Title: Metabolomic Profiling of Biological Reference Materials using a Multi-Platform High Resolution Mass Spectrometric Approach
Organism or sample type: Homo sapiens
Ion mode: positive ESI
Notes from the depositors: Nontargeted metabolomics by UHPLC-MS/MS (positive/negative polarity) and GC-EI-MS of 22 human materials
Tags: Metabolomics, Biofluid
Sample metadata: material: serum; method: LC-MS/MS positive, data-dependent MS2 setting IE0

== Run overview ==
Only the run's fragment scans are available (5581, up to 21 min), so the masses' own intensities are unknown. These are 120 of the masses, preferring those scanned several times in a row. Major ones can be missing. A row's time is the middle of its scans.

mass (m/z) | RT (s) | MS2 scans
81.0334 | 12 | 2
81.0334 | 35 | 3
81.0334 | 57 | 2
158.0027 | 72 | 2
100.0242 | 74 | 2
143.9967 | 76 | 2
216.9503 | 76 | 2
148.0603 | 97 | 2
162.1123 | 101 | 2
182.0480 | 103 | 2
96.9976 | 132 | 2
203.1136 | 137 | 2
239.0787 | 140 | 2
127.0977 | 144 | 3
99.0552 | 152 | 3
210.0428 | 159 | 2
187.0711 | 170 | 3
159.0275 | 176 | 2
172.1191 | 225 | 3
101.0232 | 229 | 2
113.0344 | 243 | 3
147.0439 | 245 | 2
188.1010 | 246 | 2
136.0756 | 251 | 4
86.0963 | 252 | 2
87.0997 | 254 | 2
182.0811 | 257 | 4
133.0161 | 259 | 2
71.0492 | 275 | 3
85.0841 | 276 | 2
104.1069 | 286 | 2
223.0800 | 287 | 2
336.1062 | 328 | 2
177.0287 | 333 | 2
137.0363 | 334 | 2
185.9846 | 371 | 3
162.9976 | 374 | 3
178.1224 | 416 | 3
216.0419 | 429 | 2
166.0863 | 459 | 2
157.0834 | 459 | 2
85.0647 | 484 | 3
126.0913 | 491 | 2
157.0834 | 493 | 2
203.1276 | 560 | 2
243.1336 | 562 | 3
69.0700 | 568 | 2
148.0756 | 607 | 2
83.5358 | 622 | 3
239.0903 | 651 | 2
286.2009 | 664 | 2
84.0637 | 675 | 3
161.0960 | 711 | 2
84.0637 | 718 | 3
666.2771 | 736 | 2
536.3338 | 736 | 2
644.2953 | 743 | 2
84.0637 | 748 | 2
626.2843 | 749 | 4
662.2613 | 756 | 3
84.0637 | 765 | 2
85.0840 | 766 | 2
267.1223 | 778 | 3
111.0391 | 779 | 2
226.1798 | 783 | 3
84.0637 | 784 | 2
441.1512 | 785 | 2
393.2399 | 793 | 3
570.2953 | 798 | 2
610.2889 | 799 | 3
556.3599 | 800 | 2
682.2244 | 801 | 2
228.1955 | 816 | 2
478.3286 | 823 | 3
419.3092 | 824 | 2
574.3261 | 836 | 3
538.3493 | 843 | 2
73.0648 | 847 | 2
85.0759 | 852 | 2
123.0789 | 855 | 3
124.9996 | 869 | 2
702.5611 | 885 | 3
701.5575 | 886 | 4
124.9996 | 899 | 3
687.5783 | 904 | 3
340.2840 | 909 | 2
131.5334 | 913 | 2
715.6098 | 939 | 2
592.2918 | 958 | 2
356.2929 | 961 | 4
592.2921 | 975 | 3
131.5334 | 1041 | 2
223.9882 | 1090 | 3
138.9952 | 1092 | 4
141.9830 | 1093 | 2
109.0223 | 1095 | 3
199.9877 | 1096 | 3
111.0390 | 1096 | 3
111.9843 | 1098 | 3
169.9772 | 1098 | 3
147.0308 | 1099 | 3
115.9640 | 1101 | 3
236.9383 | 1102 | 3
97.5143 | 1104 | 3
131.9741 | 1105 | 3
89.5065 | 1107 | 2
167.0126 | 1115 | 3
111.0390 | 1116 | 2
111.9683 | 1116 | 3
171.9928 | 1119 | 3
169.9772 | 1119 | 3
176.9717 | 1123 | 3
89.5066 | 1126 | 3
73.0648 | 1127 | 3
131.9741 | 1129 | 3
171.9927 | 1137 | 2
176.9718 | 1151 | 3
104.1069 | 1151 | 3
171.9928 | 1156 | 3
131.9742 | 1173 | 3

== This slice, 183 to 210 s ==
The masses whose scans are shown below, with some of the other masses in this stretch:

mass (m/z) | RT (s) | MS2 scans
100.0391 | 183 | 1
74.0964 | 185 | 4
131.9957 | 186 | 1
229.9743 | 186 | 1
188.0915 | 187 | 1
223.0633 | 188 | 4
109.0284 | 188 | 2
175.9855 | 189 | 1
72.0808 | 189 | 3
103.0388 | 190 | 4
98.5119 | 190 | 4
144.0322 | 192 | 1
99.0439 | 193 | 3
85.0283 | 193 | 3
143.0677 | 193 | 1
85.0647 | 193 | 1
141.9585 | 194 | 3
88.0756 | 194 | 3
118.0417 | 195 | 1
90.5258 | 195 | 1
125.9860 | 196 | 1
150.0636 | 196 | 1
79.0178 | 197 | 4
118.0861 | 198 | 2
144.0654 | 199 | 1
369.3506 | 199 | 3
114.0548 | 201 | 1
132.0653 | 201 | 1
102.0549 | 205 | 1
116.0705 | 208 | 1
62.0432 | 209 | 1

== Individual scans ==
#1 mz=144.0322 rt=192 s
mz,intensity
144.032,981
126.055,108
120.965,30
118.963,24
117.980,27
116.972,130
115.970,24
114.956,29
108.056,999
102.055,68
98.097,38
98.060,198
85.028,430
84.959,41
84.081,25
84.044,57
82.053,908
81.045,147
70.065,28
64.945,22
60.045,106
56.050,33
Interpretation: Best ion formula, uncertain: C5H7ClN3+. Estimated probability 0.61.
Peaks: 144.032 C5H7ClN3+ (precursor) | 108.056 C5H6N3+ loss of HCl | 81.045 C4H5N2+ loss of CH2ClN

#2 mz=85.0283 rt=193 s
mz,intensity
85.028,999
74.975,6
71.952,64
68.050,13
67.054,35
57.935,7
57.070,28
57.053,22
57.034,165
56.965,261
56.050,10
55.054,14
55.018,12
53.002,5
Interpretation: Likely formula C4H4O2 ([M+H]+, ion C4H5O2+).

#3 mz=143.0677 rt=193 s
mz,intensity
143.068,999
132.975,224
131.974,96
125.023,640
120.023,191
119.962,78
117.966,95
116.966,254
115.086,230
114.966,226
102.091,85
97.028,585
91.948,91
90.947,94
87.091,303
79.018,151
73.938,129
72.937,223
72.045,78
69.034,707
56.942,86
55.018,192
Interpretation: By mass alone: 97.028 C5H5O2+, 72.045 C3H6NO+, 69.034 C4H5O+. Formula: undetermined. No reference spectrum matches.

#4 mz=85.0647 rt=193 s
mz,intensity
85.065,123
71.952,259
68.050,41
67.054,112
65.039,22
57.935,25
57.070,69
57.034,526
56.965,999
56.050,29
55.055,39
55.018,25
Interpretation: Likely formula C5H8O ([M+H]+, ion C5H9O+).

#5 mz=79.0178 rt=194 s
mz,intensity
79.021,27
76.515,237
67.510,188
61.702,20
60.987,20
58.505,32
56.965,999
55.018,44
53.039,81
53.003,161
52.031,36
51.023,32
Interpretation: The ion is C5H3O+. Possibly formed in the source. Much of the strong signal is not assigned to this ion.

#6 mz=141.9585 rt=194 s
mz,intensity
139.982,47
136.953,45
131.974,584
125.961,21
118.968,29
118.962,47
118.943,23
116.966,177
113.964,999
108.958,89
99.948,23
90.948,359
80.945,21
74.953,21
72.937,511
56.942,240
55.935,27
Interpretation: Likely inorganic or metal-containing ion. Estimated probability 0.80.

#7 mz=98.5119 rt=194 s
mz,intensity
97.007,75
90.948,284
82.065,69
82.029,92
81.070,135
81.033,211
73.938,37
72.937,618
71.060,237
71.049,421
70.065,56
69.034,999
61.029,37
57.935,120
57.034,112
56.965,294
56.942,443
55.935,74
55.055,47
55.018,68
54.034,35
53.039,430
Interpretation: Formula: undetermined. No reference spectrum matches.

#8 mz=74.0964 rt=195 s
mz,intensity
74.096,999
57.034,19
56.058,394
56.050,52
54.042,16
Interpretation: The ion is C4H12N+.

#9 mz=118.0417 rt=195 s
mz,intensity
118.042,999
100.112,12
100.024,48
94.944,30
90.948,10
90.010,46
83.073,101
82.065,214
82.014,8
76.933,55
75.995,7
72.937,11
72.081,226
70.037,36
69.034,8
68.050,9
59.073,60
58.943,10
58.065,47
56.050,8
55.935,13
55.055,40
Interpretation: Losses from the precursor: C2H4 to 90.010, HCl to 82.065. By mass alone: 82.065 C5H8N+, 58.065 C3H8N+, 55.055 C4H7+. Formula: undetermined. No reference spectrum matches.

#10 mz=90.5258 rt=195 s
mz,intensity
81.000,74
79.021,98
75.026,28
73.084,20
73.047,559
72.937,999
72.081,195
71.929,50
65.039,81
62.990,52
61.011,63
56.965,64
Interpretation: Formula: undetermined. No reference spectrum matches.

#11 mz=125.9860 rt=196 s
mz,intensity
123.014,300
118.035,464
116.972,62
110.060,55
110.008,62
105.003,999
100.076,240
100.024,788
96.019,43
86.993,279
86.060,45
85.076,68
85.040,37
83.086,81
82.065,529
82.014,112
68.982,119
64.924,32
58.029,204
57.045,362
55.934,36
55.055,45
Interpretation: Reads as magnesium adduct ion (MgC3H4NOS+). Estimated probability 0.63.

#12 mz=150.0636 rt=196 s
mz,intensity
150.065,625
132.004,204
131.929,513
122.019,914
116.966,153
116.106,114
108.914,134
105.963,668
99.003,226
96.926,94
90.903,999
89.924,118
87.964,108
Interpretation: Best ion formula, uncertain: C5H9N3NaO+. This ion alone may not settle the call.

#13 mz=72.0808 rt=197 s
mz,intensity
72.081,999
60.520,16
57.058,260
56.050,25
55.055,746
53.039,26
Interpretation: Likely formula C4H9N ([M+H]+, ion C4H10N+). Estimated probability 0.92.
Peaks: 72.081 C4H10N+ (precursor) | 55.055 C4H7+ loss of NH3
Possible structures (probability): Pyrrolidine, C1CCNC1 as [M+H]+, p=19% | 1-amino-2-methylpropan-2-ol, CC(C)(O)CN as [M+H-H2O]+, p=5% | something else, p=76%

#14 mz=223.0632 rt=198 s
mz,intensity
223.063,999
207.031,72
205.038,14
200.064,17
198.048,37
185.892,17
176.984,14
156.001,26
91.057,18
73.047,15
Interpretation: Likely siloxane background ion. Estimated probability 0.95.

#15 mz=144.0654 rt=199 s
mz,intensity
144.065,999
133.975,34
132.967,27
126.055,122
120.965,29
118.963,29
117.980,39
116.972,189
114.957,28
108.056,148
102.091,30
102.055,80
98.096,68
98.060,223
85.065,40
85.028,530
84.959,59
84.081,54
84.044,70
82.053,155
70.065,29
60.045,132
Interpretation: The ion is C6H10NO3+. This scan alone may not settle the call. Estimated probability 0.96.
Peaks: 144.065 C6H10NO3+ (precursor) | 126.055 C6H8NO2+ loss of H2O | 102.055 C4H8NO2+ loss of C2H2O | 98.060 C5H8NO+ loss of CH2O2 | 85.065 C5H9O+ loss of CHNO2 | 85.028 C4H5O2+ loss of C2H5NO | 84.044 C4H6NO+ loss of C2H4O2 | 70.065 C4H8N+ loss of C2H2O3 | 60.045 C2H6NO+ loss of C4H4O2

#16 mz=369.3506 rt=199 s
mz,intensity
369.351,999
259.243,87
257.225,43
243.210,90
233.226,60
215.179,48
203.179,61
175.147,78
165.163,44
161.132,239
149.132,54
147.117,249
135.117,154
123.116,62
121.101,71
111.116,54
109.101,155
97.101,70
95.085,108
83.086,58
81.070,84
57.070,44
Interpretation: The ion is C27H45+. Estimated probability 1.00. Class: Steroids and steroid derivatives.
Peaks: 369.351 C27H45+ (precursor) | 259.243 C19H31+ loss of C8H14 | 257.225 C19H29+ loss of C8H16 | 243.210 C18H27+ loss of C9H18 | 233.226 C17H29+ loss of C10H16 | 215.179 C16H23+ loss of C11H22 | 203.179 C15H23+ loss of C12H22 | 175.147 C13H19+ loss of C14H26 | 165.163 C12H21+ | 161.132 C12H17+ | 149.132 C11H17+ | 147.117 C11H15+ | 135.117 C10H15+ | 123.116 C9H15+ | 121.101 C9H13+ | 111.116 C8H15+ | 109.101 C8H13+ | 97.101 C7H13+ | 95.085 C7H11+ | 83.086 C6H11+ | 81.070 C6H9+ | 57.070 C4H9+

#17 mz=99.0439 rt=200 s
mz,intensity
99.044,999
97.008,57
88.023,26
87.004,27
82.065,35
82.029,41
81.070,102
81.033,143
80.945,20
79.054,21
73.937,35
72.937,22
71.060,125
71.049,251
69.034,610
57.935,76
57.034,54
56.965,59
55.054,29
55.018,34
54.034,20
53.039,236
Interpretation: The ion is C5H7O2+. Estimated probability 1.00.
Peaks: 99.044 C5H7O2+ (precursor) | 81.033 C5H5O+ loss of H2O | 71.049 C4H7O+ loss of CO | 69.034 C4H5O+ loss of CH2O | 57.034 C3H5O+ loss of C2H2O | 55.054 C4H7+ loss of CO2 | 55.018 C3H3O+ loss of C2H4O | 53.039 C4H5+ loss of CH2O2
Possible structures for C5H6O2 [M+H]+ (probability): Furfuryl alcohol, OCc1ccco1, p=6% | 2-oxopent-3-enal, CC=CC(=O)C=O, p=6% | 2H-pyran-5-one, O=C1C=CCOC1, p=3% | something else, p=85%

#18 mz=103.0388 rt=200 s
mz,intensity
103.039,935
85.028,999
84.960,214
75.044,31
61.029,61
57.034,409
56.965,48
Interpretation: Likely formula C4H6O3 ([M+H]+, ion C4H7O3+). Estimated probability 0.98.
Peaks: 103.039 C4H7O3+ (precursor) | 85.028 C4H5O2+ loss of H2O | 61.029 C2H5O2+ loss of C2H2O | 57.034 C3H5O+ loss of CH2O2
Possible structures for C4H6O3 [M+H]+ (probability): Acetoacetic acid, CC(=O)CC(=O)O, p=9% | O=C1CC(O)CO1, p=6% | 3,4-dihydroxybut-3-en-2-one, CC(=O)C(O)=CO, p=5% | something else, p=80%

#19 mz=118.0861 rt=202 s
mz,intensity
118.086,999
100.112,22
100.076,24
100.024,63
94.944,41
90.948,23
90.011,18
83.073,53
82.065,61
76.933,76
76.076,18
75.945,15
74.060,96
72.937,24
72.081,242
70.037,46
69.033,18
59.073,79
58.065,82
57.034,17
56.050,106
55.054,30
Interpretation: The ion is C5H12NO2+. Estimated probability 1.00.
Peaks: 118.086 C5H12NO2+ (precursor) | 100.076 C5H10NO+ loss of H2O | 82.065 C5H8N+ loss of 2 H2O | 76.076 C3H10NO+ loss of C2H2O | 74.060 C3H8NO+ loss of C2H4O | 72.081 C4H10N+ loss of CH2O2 | 69.033 C4H5O+ | 58.065 C3H8N+ loss of C2H4O2 | 57.034 C3H5O+ loss of C2H7NO | 56.050 C3H6N+ loss of C2H6O2 | 55.054 C4H7+ loss of CH5NO2

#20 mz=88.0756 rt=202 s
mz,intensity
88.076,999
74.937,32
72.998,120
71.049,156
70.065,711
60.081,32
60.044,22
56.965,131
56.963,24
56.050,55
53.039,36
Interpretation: The ion is C4H10NO+. Estimated probability 1.00.
Peaks: 88.076 C4H10NO+ (precursor) | 71.049 C4H7O+ loss of NH3 | 70.065 C4H8N+ loss of H2O | 60.081 C3H10N+ loss of CO | 56.050 C3H6N+ loss of CH4O | 53.039 C4H5+ loss of H2O + NH3

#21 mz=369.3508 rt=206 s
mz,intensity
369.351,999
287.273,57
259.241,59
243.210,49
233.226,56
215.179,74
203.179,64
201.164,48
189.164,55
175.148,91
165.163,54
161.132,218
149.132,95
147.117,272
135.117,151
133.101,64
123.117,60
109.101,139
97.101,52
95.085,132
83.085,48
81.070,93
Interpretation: The ion is C27H45+. Estimated probability 1.00. Class: Steroids and steroid derivatives.
Peaks: 369.351 C27H45+ (precursor) | 287.273 C21H35+ loss of C6H10 | 259.241 C19H31+ loss of C8H14 | 243.210 C18H27+ loss of C9H18 | 233.226 C17H29+ loss of C10H16 | 215.179 C16H23+ loss of C11H22 | 203.179 C15H23+ loss of C12H22 | 201.164 C15H21+ loss of C12H24 | 189.164 C14H21+ loss of C13H24 | 175.148 C13H19+ loss of C14H26 | 165.163 C12H21+ | 161.132 C12H17+ | 149.132 C11H17+ | 147.117 C11H15+ | 135.117 C10H15+ | 133.101 C10H13+ | 123.117 C9H15+ | 109.101 C8H13+ | 97.101 C7H13+ | 95.085 C7H11+ | 83.085 C6H11+ | 81.070 C6H9+

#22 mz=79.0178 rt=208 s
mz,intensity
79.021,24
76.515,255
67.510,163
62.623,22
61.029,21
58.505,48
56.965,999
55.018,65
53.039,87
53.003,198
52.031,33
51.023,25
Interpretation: The ion is C5H3O+. Possibly formed in the source. Much of the strong signal is not assigned to this ion.

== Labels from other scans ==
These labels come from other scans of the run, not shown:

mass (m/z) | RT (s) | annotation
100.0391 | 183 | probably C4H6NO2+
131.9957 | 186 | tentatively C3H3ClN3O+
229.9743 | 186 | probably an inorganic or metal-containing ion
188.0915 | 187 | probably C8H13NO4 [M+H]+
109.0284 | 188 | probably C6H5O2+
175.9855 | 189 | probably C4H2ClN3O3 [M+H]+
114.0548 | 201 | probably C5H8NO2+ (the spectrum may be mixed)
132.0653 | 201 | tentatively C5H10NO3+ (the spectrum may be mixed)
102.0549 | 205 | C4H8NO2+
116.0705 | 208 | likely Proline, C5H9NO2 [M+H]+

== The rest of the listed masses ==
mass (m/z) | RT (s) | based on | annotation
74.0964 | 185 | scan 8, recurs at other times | probably C4H12N+ (perhaps background, or a peak's tail)
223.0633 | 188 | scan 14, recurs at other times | probably a siloxane background ion (perhaps background, or a peak's tail)
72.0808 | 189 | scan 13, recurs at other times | probably C4H9N [M+H]+ (perhaps background, or a peak's tail)
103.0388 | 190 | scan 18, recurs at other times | probably C4H6O3 [M+H]+ (perhaps background, or a peak's tail)
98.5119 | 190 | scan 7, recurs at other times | not assigned (perhaps background, or a peak's tail)
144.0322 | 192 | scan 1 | tentatively C5H7ClN3+
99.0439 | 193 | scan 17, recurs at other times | C5H7O2+ (perhaps background, or a peak's tail)
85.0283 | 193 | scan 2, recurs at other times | probably C4H4O2 [M+H]+ (perhaps background, or a peak's tail)
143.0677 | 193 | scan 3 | not assigned
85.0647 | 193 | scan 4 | probably C5H8O [M+H]+
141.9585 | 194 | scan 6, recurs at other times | probably an inorganic or metal-containing ion (perhaps background, or a peak's tail)
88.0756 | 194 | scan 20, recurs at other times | C4H10NO+ (perhaps background, or a peak's tail)
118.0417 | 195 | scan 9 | not assigned
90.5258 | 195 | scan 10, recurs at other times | not assigned (perhaps background, or a peak's tail)
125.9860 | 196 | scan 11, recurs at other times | probably a magnesium adduct ion (perhaps background, or a peak's tail)
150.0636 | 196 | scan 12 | tentatively C5H9N3NaO+
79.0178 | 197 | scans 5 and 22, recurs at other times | probably C5H3O+ (the spectrum may be mixed) (perhaps background, or a peak's tail)
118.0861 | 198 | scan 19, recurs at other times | C5H12NO2+ (perhaps background, or a peak's tail)
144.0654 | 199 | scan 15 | probably C6H10NO3+
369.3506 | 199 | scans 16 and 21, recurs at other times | C27H45+ (perhaps background, or a peak's tail)
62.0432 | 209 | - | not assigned